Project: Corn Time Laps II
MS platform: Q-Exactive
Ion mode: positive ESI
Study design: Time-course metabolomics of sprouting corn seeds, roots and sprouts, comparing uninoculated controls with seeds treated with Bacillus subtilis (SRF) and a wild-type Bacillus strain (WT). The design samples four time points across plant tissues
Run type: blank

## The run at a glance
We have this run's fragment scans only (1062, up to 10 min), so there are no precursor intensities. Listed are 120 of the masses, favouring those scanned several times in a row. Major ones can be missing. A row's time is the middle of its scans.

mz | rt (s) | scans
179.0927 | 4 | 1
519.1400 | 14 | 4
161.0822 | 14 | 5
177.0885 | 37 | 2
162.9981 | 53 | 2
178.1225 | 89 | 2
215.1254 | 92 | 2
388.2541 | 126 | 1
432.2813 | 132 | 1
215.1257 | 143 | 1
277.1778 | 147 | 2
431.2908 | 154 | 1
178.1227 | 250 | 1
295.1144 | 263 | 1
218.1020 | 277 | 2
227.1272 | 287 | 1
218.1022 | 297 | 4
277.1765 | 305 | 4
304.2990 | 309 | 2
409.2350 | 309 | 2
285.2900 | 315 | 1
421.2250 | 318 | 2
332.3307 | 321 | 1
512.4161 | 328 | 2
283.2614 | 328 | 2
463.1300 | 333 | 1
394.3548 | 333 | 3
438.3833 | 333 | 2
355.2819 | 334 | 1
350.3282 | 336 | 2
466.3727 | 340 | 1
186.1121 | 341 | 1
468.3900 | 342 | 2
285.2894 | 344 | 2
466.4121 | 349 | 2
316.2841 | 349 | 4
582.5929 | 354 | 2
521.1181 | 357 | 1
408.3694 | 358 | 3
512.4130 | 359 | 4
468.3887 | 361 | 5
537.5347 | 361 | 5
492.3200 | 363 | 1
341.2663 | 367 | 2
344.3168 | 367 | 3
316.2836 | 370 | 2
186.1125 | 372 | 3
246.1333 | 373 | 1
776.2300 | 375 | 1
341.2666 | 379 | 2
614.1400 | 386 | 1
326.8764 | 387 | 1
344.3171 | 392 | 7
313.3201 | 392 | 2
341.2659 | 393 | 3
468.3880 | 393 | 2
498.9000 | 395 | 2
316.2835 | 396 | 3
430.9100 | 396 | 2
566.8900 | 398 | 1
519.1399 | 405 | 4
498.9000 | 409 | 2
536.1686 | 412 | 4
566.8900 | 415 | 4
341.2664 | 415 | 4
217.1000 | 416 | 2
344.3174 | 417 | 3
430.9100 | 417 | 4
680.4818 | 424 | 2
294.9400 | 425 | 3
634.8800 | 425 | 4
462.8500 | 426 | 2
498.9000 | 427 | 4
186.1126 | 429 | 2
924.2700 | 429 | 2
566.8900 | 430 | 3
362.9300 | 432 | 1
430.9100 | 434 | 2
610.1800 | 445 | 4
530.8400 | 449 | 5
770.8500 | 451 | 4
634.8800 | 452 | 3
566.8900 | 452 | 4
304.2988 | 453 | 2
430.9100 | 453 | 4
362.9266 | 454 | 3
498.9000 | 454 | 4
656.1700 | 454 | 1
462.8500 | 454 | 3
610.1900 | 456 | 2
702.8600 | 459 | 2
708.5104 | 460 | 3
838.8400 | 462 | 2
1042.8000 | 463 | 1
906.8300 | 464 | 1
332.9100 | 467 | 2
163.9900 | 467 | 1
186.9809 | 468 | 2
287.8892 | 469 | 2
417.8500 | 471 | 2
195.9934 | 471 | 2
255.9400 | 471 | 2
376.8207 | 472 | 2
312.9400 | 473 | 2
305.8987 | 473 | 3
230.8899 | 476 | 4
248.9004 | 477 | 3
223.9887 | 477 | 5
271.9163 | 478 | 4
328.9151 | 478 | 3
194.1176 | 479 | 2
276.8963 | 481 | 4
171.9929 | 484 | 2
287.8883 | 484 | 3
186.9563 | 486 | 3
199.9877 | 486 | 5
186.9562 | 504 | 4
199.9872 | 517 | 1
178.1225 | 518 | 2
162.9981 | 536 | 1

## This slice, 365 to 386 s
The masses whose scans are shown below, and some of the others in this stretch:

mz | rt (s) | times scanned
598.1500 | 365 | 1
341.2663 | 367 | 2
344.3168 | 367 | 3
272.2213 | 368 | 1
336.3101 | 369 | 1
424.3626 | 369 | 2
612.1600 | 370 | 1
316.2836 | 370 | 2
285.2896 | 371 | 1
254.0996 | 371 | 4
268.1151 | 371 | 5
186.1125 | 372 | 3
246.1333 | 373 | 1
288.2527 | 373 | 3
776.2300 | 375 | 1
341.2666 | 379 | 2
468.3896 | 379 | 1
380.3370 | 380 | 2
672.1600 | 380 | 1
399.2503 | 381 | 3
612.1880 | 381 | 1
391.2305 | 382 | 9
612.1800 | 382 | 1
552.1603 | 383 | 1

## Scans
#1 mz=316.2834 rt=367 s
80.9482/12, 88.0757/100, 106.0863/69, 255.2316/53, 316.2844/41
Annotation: Fragments: 255.2316 C16H31O2+, 106.0863 C4H12NO2+, 88.0757 C4H10NO+. [M+H]+ of C18H37NO3; probably N,N-bis(2-hydroxyethyl)tetradecanamide, CCCCCCCCCCCCCC(=O)N(CCO)CCO or a near isomer. Likely class: Fatty Acyls.

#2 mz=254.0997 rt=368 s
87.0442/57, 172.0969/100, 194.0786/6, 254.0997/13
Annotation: Fragment formulas: 194.0786 C8H13NNaO3+, 172.0969 C8H14NO3+, 87.0442 C4H7O2+. [M+Na]+ of C10H17NO5; best candidate, uncertain: 2-[acetyl(2-acetyloxyethyl)amino]ethyl acetate, CC(=O)OCCN(CCOC(C)=O)C(C)=O. Likely class: Carboxylic acids and derivatives.
Structure candidates for C10H17NO5 [M+Na]+, most likely first: 2-[acetyl(2-acetyloxyethyl)amino]ethyl acetate, CC(=O)OCCN(CCOC(C)=O)C(C)=O: 65% | not listed: 35%

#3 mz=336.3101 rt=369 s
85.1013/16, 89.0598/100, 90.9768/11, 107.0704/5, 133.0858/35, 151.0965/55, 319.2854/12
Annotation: Fragment formulas: 151.0965 C6H15O4+, 85.1013 C6H13+. [M+NH4]+ of C18H38O4; probably Triethylene Glycol Monododecyl Ether, CCCCCCCCCCCCOCCOCCOCCO or a near isomer. Likely class: Organooxygen compounds.

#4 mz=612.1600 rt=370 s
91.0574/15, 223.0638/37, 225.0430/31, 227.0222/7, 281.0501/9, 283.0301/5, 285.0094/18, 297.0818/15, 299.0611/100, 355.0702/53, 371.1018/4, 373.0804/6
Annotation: Reads as siloxane background ion.

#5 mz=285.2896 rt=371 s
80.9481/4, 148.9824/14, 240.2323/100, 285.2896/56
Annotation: Tentatively N-[3-(Dimethylamino)propyl]dodecanamide, CCCCCCCCCCCC(=O)NCCCN(C)C or a related isomer (C17H36N2O, [M+H]+).

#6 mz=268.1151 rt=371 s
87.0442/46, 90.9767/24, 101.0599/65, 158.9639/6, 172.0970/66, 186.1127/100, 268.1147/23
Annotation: Likely formula C11H19NO5 ([M+Na]+, ion C11H19NNaO5+). Likely class: Carboxylic acids and derivatives. Another ion of the same compound would help confirm this.

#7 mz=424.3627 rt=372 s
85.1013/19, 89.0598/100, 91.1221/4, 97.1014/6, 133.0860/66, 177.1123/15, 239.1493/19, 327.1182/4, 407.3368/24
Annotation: [M+NH4]+ of C22H46O6; probably Laureth-5, CCCCCCCCCCCCOCCOCCOCCOCCOCCO or a near isomer. Likely class: Organooxygen compounds.

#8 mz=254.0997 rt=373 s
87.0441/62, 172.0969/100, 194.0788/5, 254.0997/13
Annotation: Assigned product ions: 194.0788 C8H13NNaO3+, 172.0969 C8H14NO3+, 87.0441 C4H7O2+. [M+Na]+ of C10H17NO5; best candidate, uncertain: 2-[acetyl(2-acetyloxyethyl)amino]ethyl acetate, CC(=O)OCCN(CCOC(C)=O)C(C)=O. Likely class: Carboxylic acids and derivatives.
Structure candidates for C10H17NO5 [M+Na]+, most likely first: 2-[acetyl(2-acetyloxyethyl)amino]ethyl acetate, CC(=O)OCCN(CCOC(C)=O)C(C)=O: 65% | not listed: 35%

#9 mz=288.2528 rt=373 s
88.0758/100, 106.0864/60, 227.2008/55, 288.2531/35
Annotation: Fragment formulas: 227.2008 C14H27O2+, 106.0864 C4H12NO2+, 88.0758 C4H10NO+. Putatively Lauryl diethanolamide (C16H33NO3, [M+H]+): CCCCCCCCCCCC(=O)N(CCO)CCO Chain, branch and double-bond positions are not determined. Compound class: Lipids and lipid-like molecules / Fatty Acyls.

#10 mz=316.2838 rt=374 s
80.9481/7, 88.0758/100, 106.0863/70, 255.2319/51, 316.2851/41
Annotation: [M+H]+ of C18H37NO3; probably N,N-bis(2-hydroxyethyl)tetradecanamide, CCCCCCCCCCCCCC(=O)N(CCO)CCO or a near isomer. Likely class: Fatty Acyls.

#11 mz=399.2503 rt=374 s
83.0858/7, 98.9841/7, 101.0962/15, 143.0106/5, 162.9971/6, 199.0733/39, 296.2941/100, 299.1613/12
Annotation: [M+H]+ of C18H39O7P, probably Tri(butoxyethyl)phosphate, CCCCOCCOP(=O)(OCCOCCCC)OCCOCCCC.

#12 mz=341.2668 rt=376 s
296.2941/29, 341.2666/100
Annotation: The ion is C18H38NaO4+. Another ion of the same compound would help confirm this.

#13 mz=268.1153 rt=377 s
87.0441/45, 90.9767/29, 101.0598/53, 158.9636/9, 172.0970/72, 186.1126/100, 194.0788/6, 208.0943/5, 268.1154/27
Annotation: Best ion formula, uncertain: C11H19NNaO5+. Another ion of the same compound would help confirm this.

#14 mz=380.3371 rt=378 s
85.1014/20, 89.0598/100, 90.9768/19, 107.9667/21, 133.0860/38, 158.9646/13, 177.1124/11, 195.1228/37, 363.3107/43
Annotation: Fragments: 363.3107 C20H43O5+, 195.1228 C8H19O5+. [M+NH4]+ of C20H42O5; probably 3,6,9,12-Tetraoxatetracosan-1-ol, CCCCCCCCCCCCOCCOCCOCCOCCO or a near isomer.

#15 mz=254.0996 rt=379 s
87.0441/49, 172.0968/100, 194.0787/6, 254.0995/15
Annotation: [M+Na]+ of C10H17NO5; best candidate, uncertain: 2-[acetyl(2-acetyloxyethyl)amino]ethyl acetate, CC(=O)OCCN(CCOC(C)=O)C(C)=O. Likely class: Carboxylic acids and derivatives.
Structure candidates for C10H17NO5 [M+Na]+, most likely first: 2-[acetyl(2-acetyloxyethyl)amino]ethyl acetate, CC(=O)OCCN(CCOC(C)=O)C(C)=O: 65% | not listed: 35%

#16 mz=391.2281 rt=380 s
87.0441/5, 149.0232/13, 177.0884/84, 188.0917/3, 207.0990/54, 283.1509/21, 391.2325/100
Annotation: Peaks explained: 188.0917 C8H14NO4+, 149.0232 C8H5O3+, 87.0441 C4H7O2+. [M+H]+ of C15H30N6O6, probably Hexa(methoxymethyl)melamine, COCN(COC)c1nc(N(COC)COC)nc(N(COC)COC)n1. Likely class: Organonitrogen compounds.
Structure candidates for C15H30N6O6 [M+H]+, most likely first: Hexa(methoxymethyl)melamine, COCN(COC)c1nc(N(COC)COC)nc(N(COC)COC)n1: 78% | not listed: 22%

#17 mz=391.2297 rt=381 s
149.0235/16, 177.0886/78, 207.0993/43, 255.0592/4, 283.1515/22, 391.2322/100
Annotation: Assigned ions: 207.0993 C8H11N6O+, 177.0886 C7H9N6+, 149.0235 C8H5O3+. [M+H]+ of C15H30N6O6, probably Hexa(methoxymethyl)melamine, COCN(COC)c1nc(N(COC)COC)nc(N(COC)COC)n1. Likely class: Organonitrogen compounds.
Structure candidates for C15H30N6O6 [M+H]+, most likely first: Hexa(methoxymethyl)melamine, COCN(COC)c1nc(N(COC)COC)nc(N(COC)COC)n1: 78% | not listed: 22%

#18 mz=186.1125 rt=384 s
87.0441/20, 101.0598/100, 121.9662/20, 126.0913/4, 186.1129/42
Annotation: The ion is C9H16NO3+. This scan alone may not settle the call.

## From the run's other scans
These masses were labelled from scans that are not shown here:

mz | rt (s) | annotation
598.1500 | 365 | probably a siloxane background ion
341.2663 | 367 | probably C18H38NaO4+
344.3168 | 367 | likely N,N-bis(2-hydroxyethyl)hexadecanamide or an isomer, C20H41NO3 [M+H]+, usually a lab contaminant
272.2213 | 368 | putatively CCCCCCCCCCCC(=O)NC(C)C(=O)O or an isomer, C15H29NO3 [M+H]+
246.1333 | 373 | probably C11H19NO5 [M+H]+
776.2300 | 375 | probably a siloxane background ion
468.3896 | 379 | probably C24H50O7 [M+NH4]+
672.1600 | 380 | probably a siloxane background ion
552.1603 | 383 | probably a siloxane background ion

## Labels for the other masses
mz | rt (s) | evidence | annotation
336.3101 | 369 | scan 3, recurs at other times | likely Triethylene Glycol Monododecyl Ether or an isomer, C18H38O4 [M+NH4]+, usually a lab contaminant (perhaps background, or a peak's tail)
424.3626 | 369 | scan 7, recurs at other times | likely Laureth-5 or an isomer, C22H46O6 [M+NH4]+, usually a lab contaminant (perhaps background, or a peak's tail)
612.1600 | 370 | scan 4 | probably a siloxane background ion
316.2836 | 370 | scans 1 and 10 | likely N,N-bis(2-hydroxyethyl)tetradecanamide or an isomer, C18H37NO3 [M+H]+, usually a lab contaminant
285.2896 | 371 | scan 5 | tentatively N-[3-(Dimethylamino)propyl]dodecanamide or an isomer, C17H36N2O [M+H]+, usually a lab contaminant
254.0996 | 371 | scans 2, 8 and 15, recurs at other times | tentatively 2-[acetyl(2-acetyloxyethyl)amino]ethyl acetate, C10H17NO5 [M+Na]+, usually a lab contaminant (perhaps background, or a peak's tail)
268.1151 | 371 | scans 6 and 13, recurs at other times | probably C11H19NO5 [M+Na]+ (perhaps background, or a peak's tail)
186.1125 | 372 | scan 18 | probably C9H16NO3+
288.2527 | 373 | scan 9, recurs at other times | putatively Lauryl diethanolamide or an isomer, C16H33NO3 [M+H]+, usually a lab contaminant (perhaps background, or a peak's tail)
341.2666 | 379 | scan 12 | probably C18H38NaO4+
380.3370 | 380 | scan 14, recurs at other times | likely 3,6,9,12-Tetraoxatetracosan-1-ol or an isomer, C20H42O5 [M+NH4]+, usually a lab contaminant (perhaps background, or a peak's tail)
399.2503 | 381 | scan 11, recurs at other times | likely Tri(butoxyethyl)phosphate, C18H39O7P [M+H]+, usually a lab contaminant (perhaps background, or a peak's tail)
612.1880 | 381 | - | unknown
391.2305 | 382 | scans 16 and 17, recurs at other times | likely Hexa(methoxymethyl)melamine, C15H30N6O6 [M+H]+, usually a lab contaminant (perhaps background, or a peak's tail)
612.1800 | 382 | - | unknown